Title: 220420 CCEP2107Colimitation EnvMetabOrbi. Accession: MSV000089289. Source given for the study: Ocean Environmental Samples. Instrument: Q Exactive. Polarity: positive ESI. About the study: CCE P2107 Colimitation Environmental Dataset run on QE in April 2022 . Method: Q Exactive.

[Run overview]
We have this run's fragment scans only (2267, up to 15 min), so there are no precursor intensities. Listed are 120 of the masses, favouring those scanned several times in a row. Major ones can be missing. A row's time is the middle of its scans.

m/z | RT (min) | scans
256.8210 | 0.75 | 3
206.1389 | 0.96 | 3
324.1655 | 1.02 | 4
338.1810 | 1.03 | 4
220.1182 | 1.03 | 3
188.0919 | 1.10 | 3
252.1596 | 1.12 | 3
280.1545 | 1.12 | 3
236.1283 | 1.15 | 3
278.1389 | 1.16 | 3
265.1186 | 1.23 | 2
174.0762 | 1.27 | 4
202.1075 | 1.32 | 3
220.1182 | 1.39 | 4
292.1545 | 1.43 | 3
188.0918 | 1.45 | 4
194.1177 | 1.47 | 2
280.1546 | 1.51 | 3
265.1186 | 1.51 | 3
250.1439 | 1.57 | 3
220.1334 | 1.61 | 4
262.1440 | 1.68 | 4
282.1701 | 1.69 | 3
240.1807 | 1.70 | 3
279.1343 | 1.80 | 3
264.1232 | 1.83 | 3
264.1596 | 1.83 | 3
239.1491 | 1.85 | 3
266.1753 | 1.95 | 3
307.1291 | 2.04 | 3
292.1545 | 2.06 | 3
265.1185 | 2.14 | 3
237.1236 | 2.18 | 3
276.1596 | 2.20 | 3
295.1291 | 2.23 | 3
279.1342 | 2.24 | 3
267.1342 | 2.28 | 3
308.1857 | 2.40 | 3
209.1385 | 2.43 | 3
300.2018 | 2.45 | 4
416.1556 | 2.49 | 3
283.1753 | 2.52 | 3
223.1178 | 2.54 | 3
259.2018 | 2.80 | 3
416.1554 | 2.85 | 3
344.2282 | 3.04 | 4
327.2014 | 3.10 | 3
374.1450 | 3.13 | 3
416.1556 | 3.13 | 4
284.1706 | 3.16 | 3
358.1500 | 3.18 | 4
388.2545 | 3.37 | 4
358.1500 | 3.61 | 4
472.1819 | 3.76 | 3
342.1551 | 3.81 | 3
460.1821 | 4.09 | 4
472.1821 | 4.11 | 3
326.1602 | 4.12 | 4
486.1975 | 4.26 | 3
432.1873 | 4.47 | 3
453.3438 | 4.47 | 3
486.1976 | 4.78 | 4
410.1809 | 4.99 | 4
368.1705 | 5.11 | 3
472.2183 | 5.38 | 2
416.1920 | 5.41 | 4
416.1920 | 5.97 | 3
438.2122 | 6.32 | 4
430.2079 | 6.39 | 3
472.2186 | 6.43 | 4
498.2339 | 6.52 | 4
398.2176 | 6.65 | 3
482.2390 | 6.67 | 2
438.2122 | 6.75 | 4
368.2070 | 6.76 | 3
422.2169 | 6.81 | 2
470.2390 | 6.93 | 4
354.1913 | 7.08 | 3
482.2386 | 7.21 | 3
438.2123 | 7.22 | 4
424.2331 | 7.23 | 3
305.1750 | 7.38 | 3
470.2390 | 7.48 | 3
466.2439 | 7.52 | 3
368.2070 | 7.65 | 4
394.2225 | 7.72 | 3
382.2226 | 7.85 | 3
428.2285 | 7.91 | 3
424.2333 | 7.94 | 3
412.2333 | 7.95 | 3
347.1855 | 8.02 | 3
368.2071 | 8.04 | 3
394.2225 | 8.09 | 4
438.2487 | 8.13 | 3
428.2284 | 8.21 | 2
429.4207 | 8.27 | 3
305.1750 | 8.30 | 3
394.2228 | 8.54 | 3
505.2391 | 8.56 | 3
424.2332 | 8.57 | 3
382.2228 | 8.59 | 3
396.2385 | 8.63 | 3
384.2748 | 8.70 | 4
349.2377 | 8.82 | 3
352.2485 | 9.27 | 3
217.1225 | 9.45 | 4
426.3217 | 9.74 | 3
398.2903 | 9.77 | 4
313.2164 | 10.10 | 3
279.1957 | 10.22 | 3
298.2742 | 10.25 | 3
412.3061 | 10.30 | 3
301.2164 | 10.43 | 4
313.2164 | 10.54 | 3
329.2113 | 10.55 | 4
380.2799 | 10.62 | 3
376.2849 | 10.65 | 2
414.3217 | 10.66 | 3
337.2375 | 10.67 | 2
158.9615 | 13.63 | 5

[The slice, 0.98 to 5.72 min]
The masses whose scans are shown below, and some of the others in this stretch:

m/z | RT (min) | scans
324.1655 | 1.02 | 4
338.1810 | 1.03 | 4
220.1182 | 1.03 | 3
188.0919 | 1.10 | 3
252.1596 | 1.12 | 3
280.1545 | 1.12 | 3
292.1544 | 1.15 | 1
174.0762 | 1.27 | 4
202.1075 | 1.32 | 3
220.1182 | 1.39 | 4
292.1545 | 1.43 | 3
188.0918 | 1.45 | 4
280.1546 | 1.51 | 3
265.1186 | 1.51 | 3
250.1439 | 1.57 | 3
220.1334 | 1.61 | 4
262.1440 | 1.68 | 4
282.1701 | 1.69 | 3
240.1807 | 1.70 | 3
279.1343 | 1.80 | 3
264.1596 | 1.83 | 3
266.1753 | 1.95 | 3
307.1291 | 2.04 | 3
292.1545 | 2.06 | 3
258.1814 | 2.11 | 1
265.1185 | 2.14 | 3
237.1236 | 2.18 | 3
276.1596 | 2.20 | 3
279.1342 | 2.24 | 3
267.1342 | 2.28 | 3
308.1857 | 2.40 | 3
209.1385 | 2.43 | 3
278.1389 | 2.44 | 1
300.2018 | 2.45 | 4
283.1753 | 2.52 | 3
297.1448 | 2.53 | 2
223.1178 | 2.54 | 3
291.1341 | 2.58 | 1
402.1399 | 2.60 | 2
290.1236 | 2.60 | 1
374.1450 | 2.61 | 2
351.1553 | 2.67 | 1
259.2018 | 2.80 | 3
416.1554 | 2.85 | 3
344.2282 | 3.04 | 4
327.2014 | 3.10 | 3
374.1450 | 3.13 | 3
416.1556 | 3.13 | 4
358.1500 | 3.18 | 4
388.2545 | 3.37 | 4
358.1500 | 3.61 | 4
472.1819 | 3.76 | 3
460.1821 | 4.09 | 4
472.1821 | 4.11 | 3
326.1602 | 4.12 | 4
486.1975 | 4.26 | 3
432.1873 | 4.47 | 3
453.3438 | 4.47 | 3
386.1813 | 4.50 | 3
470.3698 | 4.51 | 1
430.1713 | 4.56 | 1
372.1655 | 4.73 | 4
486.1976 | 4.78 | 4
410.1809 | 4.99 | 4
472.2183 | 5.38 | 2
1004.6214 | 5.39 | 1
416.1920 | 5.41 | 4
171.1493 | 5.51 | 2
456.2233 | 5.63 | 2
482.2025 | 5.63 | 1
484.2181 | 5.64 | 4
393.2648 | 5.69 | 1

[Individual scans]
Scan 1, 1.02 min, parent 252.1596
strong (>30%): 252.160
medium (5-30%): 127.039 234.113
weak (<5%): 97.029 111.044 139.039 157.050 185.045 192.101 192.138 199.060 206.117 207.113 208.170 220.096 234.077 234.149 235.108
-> The ion is C14H22NO3+. Estimated probability 0.91.
Annotated peaks: 252.160 = C14H22NO3+ precursor | 234.149 = C14H20NO2+ | 208.170 = C13H22NO+ | 206.117 = C12H16NO2+ | 192.138 = C12H18NO+ | 192.101 = C11H14NO2+ | 139.039 = C7H7O3+ | 127.039 = C6H7O3+ | 111.044 = C6H7O2+ | 97.029 = C5H5O2+

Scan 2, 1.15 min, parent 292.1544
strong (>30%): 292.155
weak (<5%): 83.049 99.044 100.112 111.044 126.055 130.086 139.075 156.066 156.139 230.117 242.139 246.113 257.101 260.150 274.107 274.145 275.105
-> The ion is C16H22NO4+. Estimated probability 0.96.
Annotated peaks: 292.155 = C16H22NO4+ precursor | 274.145 = C16H20NO3+ | 246.113 = C14H16NO3+ | 242.139 = C12H20NO4+ | 156.139 = C9H18NO+ | 156.066 = C7H10NO3+ | 139.075 = C8H11O2+ | 130.086 = C6H12NO2+ | 126.055 = C6H8NO2+ | 111.044 = C6H7O2+ | 100.112 = C6H14N+ | 99.044 = C5H7O2+ | 83.049 = C5H7O+

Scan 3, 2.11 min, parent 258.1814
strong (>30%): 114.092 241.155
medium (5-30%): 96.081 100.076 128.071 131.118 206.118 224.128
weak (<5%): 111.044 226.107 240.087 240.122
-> C12H24N3O3+; most likely C12H23N3O3 as [M+H]+. No structure assigned. Estimated probability 0.95.
Annotated peaks: 241.155 = C12H21N2O3+ | 131.118 = C6H15N2O+ | 128.071 = C6H10NO2+ | 114.092 = C6H12NO+ | 111.044 = C6H7O2+ | 100.076 = C5H10NO+ | 96.081 = C6H10N+
Possible structures for C12H23N3O3 [M+H]+ (probability): NC(=O)CCCCCNC(=O)CCCCC(N)=O (in silico), p=0.18 | not listed, p=0.82

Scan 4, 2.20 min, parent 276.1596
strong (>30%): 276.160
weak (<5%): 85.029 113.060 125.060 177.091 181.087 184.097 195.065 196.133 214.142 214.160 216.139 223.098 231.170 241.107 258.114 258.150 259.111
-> The ion is C16H22NO3+. Estimated probability 1.00.
Annotated peaks: 276.160 = C16H22NO3+ precursor | 258.150 = C16H20NO2+ | 216.139 = C14H18NO+ | 214.160 = C15H20N+ | 196.133 = C11H18NO2+ | 184.097 = C9H14NO3+ | 181.087 = C10H13O3+ | 177.091 = C11H13O2+ | 125.060 = C7H9O2+ | 113.060 = C6H9O2+ | 85.029 = C4H5O2+

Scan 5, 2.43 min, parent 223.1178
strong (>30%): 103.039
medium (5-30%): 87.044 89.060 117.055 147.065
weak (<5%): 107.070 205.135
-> C9H19O6+; most likely C9H18O6 as [M+H]+. No structure assigned. Estimated probability 0.99. Class: Carboxylic acids and derivatives.
Annotated peaks: 147.065 = C6H11O4+ | 117.055 = C5H9O3+ | 103.039 = C4H7O3+ | 89.060 = C4H9O2+ | 87.044 = C4H7O2+

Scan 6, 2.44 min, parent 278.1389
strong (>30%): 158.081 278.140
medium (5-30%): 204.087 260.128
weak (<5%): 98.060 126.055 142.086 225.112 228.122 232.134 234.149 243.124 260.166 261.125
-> The ion is C15H20NO4+. Estimated probability 1.00.
Annotated peaks: 278.140 = C15H20NO4+ precursor | 260.128 = C15H18NO3+ | 228.122 = C11H18NO4+ | 158.081 = C7H12NO3+ | 98.060 = C5H8NO+

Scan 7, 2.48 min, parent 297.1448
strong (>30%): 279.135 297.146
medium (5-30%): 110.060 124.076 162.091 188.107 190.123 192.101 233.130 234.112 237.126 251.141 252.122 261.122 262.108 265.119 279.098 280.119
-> The ion is C14H21N2O5+. Estimated probability 0.99.
Annotated peaks: 297.146 = C14H21N2O5+ precursor | 280.119 = C14H18NO5+ | 279.135 = C14H19N2O4+ | 265.119 = C13H17N2O4+ | 262.108 = C14H16NO4+ | 234.112 = C13H16NO3+ | 192.101 = C11H14NO2+ | 190.123 = C12H16NO+ | 188.107 = C12H14NO+ | 162.091 = C10H12NO+ | 124.076 = C7H10NO+ | 110.060 = C6H8NO+

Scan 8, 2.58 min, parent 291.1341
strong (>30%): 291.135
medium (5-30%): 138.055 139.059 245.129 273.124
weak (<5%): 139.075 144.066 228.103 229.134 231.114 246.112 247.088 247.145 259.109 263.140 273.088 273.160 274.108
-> The ion is C15H19N2O4+. Estimated probability 0.99.
Annotated peaks: 291.135 = C15H19N2O4+ precursor | 274.108 = C15H16NO4+ | 273.124 = C15H17N2O3+ | 263.140 = C14H19N2O3+ | 247.145 = C14H19N2O2+ | 246.112 = C14H16NO3+ | 245.129 = C14H17N2O2+ | 231.114 = C13H15N2O2+ | 229.134 = C14H17N2O+ | 228.103 = C14H14NO2+ | 144.066 = C6H10NO3+ | 139.075 = C8H11O2+ | 138.055 = C7H8NO2+

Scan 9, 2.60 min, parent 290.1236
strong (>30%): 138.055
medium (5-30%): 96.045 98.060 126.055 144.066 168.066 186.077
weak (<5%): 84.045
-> The ion is C12H20NO7+. Estimated probability 1.00.
Annotated peaks: 186.077 = C8H12NO4+ | 168.066 = C8H10NO3+ | 144.066 = C6H10NO3+ | 138.055 = C7H8NO2+ | 126.055 = C6H8NO2+ | 98.060 = C5H8NO+ | 96.045 = C5H6NO+

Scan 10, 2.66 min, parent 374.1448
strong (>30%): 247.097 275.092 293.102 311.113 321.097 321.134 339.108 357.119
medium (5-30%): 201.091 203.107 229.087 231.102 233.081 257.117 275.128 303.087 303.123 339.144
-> C16H24NO9+; most likely C16H20O9 as [M+NH4]+. No structure assigned. Estimated probability 0.98.
Annotated peaks: 357.119 = C16H21O9+ | 339.108 = C16H19O8+ | 321.097 = C16H17O7+ | 311.113 = C15H19O7+ | 303.087 = C16H15O6+ | 293.102 = C15H17O6+ | 275.092 = C15H15O5+ | 247.097 = C14H15O4+ | 233.081 = C13H13O4+ | 231.102 = C14H15O3+ | 229.087 = C14H13O3+ | 203.107 = C13H15O2+ | 201.091 = C13H13O2+

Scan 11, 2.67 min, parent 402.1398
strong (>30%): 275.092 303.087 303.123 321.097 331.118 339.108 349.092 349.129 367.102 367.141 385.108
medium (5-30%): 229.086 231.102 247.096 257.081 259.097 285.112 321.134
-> C17H24NO10+; most likely C17H20O10 as [M+NH4]+. No structure assigned. Estimated probability 0.96.
Annotated peaks: 367.102 = C17H19O9+ | 349.092 = C17H17O8+ | 339.108 = C16H19O8+ | 321.097 = C16H17O7+ | 303.087 = C16H15O6+ | 275.092 = C15H15O5+ | 259.097 = C15H15O4+ | 257.081 = C15H13O4+ | 247.096 = C14H15O4+ | 231.102 = C14H15O3+ | 229.086 = C14H13O3+

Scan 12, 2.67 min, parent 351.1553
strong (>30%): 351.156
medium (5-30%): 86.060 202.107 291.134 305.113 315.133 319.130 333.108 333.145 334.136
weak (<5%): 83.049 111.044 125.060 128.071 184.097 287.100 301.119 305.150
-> The ion is C17H23N2O6+. Estimated probability 0.91.
Annotated peaks: 351.156 = C17H23N2O6+ precursor | 333.145 = C17H21N2O5+ | 319.130 = C16H19N2O5+ | 305.150 = C16H21N2O4+ | 305.113 = C15H17N2O5+ | 301.119 = C16H17N2O4+ | 291.134 = C15H19N2O4+ | 202.107 = C9H16NO4+ | 184.097 = C9H14NO3+ | 128.071 = C6H10NO2+ | 125.060 = C7H9O2+ | 111.044 = C6H7O2+ | 86.060 = C4H8NO+ | 83.049 = C5H7O+

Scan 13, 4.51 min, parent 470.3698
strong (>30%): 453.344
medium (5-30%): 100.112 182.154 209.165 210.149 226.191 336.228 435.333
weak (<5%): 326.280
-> Tentatively O=C1CCCCC(=O)NCCCCCCNC(=O)CCCCC(=O)NCCCCCCN1 (C24H44N4O4, [M+NH4]+). Estimated probability 0.68. Class: Lactams.
Annotated peaks: 453.344 = C24H45N4O4+ | 435.333 = C24H43N4O3+ | 226.191 = C12H24N3O+ | 210.149 = C12H20NO2+ | 209.165 = C12H21N2O+ | 182.154 = C11H20NO+ | 100.112 = C6H14N+
Possible structures for C24H44N4O4 [M+NH4]+ (probability): O=C1CCCCC(=O)NCCCCCCNC(=O)CCCCC(=O)NCCCCCCN1, p=0.68 | not listed, p=0.32

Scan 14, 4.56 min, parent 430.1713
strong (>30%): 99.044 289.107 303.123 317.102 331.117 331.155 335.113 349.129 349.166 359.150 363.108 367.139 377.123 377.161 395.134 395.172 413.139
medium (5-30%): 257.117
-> C19H28NO10+; most likely C19H24O10 as [M+NH4]+. No structure assigned. Estimated probability 0.99.
Annotated peaks: 395.134 = C19H23O9+ | 377.123 = C19H21O8+ | 367.139 = C18H23O8+ | 363.108 = C18H19O8+ | 349.129 = C18H21O7+ | 335.113 = C17H19O7+ | 331.117 = C18H19O6+ | 317.102 = C17H17O6+ | 303.123 = C17H19O5+ | 289.107 = C16H17O5+ | 257.117 = C16H17O3+ | 99.044 = C5H7O2+

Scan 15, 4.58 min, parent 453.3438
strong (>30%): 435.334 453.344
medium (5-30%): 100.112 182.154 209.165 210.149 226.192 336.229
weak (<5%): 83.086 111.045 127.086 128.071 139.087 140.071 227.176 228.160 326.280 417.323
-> Elutes with scan 13, and the two masses fit one molecule, C24H44N4O4, as [M+NH4]+ there and [M+H]+ here. So this ion is probably C24H45N4O4+.
Annotated peaks: 453.344 = C24H45N4O4+ precursor | 435.334 = C24H43N4O3+ | 417.323 = C24H41N4O2+ | 336.229 = C18H30N3O3+ | 326.280 = C18H36N3O2+ | 228.160 = C12H22NO3+ | 227.176 = C12H23N2O2+ | 226.192 = C12H24N3O+ | 210.149 = C12H20NO2+ | 209.165 = C12H21N2O+ | 182.154 = C11H20NO+ | 140.071 = C7H10NO2+ | 139.087 = C7H11N2O+ | 128.071 = C6H10NO2+ | 127.086 = C6H11N2O+ | 111.045 = C6H7O2+ | 100.112 = C6H14N+ | 83.086 = C6H11+

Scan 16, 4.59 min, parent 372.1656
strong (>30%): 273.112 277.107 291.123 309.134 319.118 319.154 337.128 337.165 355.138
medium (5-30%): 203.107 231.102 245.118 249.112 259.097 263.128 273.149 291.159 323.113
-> C17H26NO8+; most likely C17H22O8 as [M+NH4]+. No structure assigned. Estimated probability 0.96.
Annotated peaks: 355.138 = C17H23O8+ | 337.128 = C17H21O7+ | 323.113 = C16H19O7+ | 319.118 = C17H19O6+ | 309.134 = C16H21O6+ | 291.123 = C16H19O5+ | 277.107 = C15H17O5+ | 273.112 = C16H17O4+ | 263.128 = C15H19O4+ | 259.097 = C15H15O4+ | 249.112 = C14H17O4+ | 245.118 = C15H17O3+ | 231.102 = C14H15O3+ | 203.107 = C13H15O2+

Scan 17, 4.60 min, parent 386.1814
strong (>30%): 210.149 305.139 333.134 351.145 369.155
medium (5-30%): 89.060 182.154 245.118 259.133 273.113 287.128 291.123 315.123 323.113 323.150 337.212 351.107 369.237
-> The ion is C18H28NO8+. Estimated probability 1.00.
Annotated peaks: 369.155 = C18H25O8+ | 351.145 = C18H23O7+ | 333.134 = C18H21O6+ | 323.150 = C17H23O6+ | 323.113 = C16H19O7+ | 315.123 = C18H19O5+ | 305.139 = C17H21O5+ | 291.123 = C16H19O5+ | 287.128 = C17H19O4+ | 273.113 = C16H17O4+ | 259.133 = C16H19O3+ | 245.118 = C15H17O3+ | 210.149 = C12H20NO2+ | 182.154 = C11H20NO+ | 89.060 = C4H9O2+

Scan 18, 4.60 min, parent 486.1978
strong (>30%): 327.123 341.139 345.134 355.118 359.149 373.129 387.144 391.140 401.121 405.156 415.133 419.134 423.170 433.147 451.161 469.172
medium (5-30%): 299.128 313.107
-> The ion is C22H32NO11+. Estimated probability 1.00.
Annotated peaks: 469.172 = C22H29O11+ | 451.161 = C22H27O10+ | 419.134 = C21H23O9+ | 405.156 = C21H25O8+ | 391.140 = C20H23O8+ | 387.144 = C21H23O7+ | 373.129 = C20H21O7+ | 359.149 = C20H23O6+ | 355.118 = C20H19O6+ | 345.134 = C19H21O6+ | 341.139 = C20H21O5+ | 327.123 = C19H19O5+

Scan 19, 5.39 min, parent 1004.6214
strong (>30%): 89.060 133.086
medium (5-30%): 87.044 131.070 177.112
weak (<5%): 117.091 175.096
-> [M+NH4]+ of C44H90O23, probably OCCOCCOCCOCCOCCOCCOCCOCCOCCOCCOCCOCCOCCOCCOCCOCCOCCOCCOCCOCCOCCOCCO. Estimated probability 0.75. Class: Organooxygen compounds.
Annotated peaks: 177.112 = C8H17O4+ | 133.086 = C6H13O3+ | 131.070 = C6H11O3+ | 89.060 = C4H9O2+ | 87.044 = C4H7O2+
Possible structures for C44H90O23 [M+NH4]+ (probability): OCCOCCOCCOCCOCCOCCOCCOCCOCCOCCOCCOCCOCCOCCOCCOCCOCCOCCOCCOCCOCCOCCO, p=0.75 | not listed, p=0.25

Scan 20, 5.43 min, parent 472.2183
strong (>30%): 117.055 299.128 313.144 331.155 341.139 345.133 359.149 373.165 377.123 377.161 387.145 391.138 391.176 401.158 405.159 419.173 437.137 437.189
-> C22H34NO10+; most likely C22H30O10 as [M+NH4]+. No structure assigned. Estimated probability 0.95.
Annotated peaks: 391.176 = C21H27O7+ | 391.138 = C20H23O8+ | 387.145 = C21H23O7+ | 377.161 = C20H25O7+ | 377.123 = C19H21O8+ | 373.165 = C21H25O6+ | 359.149 = C20H23O6+ | 345.133 = C19H21O6+ | 341.139 = C20H21O5+ | 331.155 = C19H23O5+ | 313.144 = C19H21O4+ | 117.055 = C5H9O3+

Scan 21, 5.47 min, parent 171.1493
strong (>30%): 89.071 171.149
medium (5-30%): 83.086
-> C9H19N2O+; most likely C9H18N2O as [M+H]+. No structure assigned. Estimated probability 0.93.
Annotated peaks: 171.149 = C9H19N2O+ precursor | 89.071 = C3H9N2O+ | 83.086 = C6H11+
Possible structures for C9H18N2O [M+H]+ (probability): 2-amino-N-cyclohexylpropanamide, CC(N)C(=O)NC1CCCCC1, p=0.08 | 2-(methylamino)-N-(1-methylcyclopentyl)acetamide, CNCC(=O)NC1(C)CCCC1, p=0.04 | 1-Cyclohexyl-3-ethylurea, CCNC(=O)NC1CCCCC1, p=0.04 | not listed, p=0.84

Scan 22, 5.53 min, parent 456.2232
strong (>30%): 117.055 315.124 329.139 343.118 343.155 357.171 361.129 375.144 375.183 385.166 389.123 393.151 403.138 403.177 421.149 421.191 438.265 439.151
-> C22H34NO9+; most likely C22H30O9 as [M+NH4]+. No structure assigned.

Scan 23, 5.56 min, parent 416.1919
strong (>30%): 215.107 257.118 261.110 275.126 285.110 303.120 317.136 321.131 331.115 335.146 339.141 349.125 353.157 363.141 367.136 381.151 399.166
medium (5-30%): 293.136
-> The ion is C19H30NO9+. Another ion of the same compound would help confirm this.

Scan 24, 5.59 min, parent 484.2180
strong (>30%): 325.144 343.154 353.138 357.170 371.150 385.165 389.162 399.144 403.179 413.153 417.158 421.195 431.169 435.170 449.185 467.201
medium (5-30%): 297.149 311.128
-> The ion is C23H34NO10+.

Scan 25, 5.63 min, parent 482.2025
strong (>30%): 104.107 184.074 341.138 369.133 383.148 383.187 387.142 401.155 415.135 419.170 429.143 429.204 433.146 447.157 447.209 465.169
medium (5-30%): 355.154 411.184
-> Low-mass fragments fit 104.107 C5H14NO+. Possible markers: 104.107 (choline).

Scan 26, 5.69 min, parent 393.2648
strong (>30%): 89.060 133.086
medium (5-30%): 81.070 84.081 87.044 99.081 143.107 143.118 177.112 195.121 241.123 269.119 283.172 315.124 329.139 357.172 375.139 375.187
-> Best ion formula, uncertain: C23H37O5+. Estimated probability 0.70.
Annotated peaks: 143.107 = C8H15O2+ | 99.081 = C6H11O+ | 87.044 = C4H7O2+ | 81.070 = C6H9+

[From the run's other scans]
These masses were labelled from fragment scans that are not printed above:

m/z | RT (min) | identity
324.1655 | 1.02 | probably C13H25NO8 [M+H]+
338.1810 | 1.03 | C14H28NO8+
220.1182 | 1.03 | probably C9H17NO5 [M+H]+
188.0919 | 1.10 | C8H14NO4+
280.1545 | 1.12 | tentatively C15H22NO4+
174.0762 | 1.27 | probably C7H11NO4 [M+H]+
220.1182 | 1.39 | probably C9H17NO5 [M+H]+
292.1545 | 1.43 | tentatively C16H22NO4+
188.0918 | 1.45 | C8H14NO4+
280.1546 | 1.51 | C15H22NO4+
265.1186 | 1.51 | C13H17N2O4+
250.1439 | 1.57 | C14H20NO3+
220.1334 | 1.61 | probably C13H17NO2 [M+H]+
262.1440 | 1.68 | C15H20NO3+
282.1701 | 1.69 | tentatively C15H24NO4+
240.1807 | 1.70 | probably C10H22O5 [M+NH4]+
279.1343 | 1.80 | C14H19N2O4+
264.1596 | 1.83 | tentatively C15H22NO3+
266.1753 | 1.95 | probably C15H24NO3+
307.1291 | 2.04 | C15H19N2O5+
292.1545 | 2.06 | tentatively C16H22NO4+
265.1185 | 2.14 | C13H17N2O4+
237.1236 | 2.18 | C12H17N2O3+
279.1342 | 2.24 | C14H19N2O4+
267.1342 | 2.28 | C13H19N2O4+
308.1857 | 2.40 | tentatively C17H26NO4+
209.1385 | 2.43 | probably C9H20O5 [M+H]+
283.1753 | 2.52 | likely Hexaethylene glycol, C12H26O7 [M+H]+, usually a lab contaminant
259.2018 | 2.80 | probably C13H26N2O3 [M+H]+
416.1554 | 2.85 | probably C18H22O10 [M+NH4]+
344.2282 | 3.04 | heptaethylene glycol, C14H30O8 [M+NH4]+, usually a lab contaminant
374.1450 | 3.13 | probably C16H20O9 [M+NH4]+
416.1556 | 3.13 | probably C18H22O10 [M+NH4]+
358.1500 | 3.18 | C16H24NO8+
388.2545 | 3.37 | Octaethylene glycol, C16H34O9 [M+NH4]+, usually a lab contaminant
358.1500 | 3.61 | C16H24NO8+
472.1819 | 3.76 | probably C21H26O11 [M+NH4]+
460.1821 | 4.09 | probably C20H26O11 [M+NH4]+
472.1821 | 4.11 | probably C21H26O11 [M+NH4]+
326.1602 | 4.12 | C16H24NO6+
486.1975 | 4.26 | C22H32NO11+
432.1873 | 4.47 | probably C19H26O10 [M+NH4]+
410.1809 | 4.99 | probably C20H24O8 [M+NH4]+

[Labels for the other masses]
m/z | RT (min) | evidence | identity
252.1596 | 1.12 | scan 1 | C14H22NO3+
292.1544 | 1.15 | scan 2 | C16H22NO4+
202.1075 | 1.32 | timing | probably [M+H-H2O]+ of the molecule that gives 220.1182 (C9H17NO5)
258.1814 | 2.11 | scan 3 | probably C12H23N3O3 [M+H]+
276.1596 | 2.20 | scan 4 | C16H22NO3+
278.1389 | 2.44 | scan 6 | C15H20NO4+
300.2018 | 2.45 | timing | probably [M+NH4]+ of the molecule that gives 283.1753 (likely Hexaethylene glycol), usually a lab contaminant
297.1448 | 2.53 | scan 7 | C14H21N2O5+
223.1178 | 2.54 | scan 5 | probably C9H18O6 [M+H]+
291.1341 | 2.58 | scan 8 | C15H19N2O4+
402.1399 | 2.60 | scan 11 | probably C17H20O10 [M+NH4]+
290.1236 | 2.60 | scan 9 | C12H20NO7+
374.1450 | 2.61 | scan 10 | probably C16H20O9 [M+NH4]+
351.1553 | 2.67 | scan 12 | C17H23N2O6+
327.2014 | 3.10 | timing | probably [M+H]+ of the molecule that gives 344.2282 (heptaethylene glycol), usually a lab contaminant
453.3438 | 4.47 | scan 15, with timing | probably [M+H]+ of the molecule that gives 470.3698 (tentatively O=C1CCCCC(=O)NCCCCCCNC(=O)CCCCC(=O)NCCCCCCN1), usually a lab contaminant
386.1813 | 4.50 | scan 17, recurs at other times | C18H28NO8+ (perhaps background, or a peak's tail)
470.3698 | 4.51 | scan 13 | tentatively O=C1CCCCC(=O)NCCCCCCNC(=O)CCCCC(=O)NCCCCCCN1, C24H44N4O4 [M+NH4]+, usually a lab contaminant
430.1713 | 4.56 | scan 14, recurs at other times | probably C19H24O10 [M+NH4]+ (perhaps background, or a peak's tail)
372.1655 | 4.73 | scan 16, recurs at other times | probably C17H22O8 [M+NH4]+ (perhaps background, or a peak's tail)
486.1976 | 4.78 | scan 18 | C22H32NO11+
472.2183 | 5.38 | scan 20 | probably C22H30O10 [M+NH4]+
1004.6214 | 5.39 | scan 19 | likely OCCOCCOCCOCCOCCOCCOCCOCCOCCOCCOCCOCCOCCOCCOCCOCCOCCOCCOCCOCCOCCOCCO, C44H90O23 [M+NH4]+, usually a lab contaminant
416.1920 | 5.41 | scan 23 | probably C19H30NO9+
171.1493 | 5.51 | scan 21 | probably C9H18N2O [M+H]+
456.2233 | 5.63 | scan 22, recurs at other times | probably C22H30O9 [M+NH4]+ (perhaps background, or a peak's tail)
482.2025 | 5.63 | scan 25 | unknown
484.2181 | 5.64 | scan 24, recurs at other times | probably C23H34NO10+ (perhaps background, or a peak's tail)
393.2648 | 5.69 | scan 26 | tentatively C23H37O5+

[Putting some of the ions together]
- At 1.39 min, 2 masses probably come from one molecule, C9H17NO5: 220.1182 [M+H]+ and 202.1075 [M+H-H2O]+.
- At 2.52 min, 2 masses probably come from one molecule, likely Hexaethylene glycol (C12H26O7), usually a lab contaminant: 283.1753 [M+H]+ and 300.2018 [M+NH4]+.
- At 3.04 min, 2 masses probably come from one molecule, heptaethylene glycol (C14H30O8), usually a lab contaminant: 344.2282 [M+NH4]+ and 327.2014 [M+H]+.
- At 4.51 min, 2 masses probably come from one molecule, tentatively O=C1CCCCC(=O)NCCCCCCNC(=O)CCCCC(=O)NCCCCCCN1 (C24H44N4O4), usually a lab contaminant: 470.3698 [M+NH4]+ and 453.3438 [M+H]+.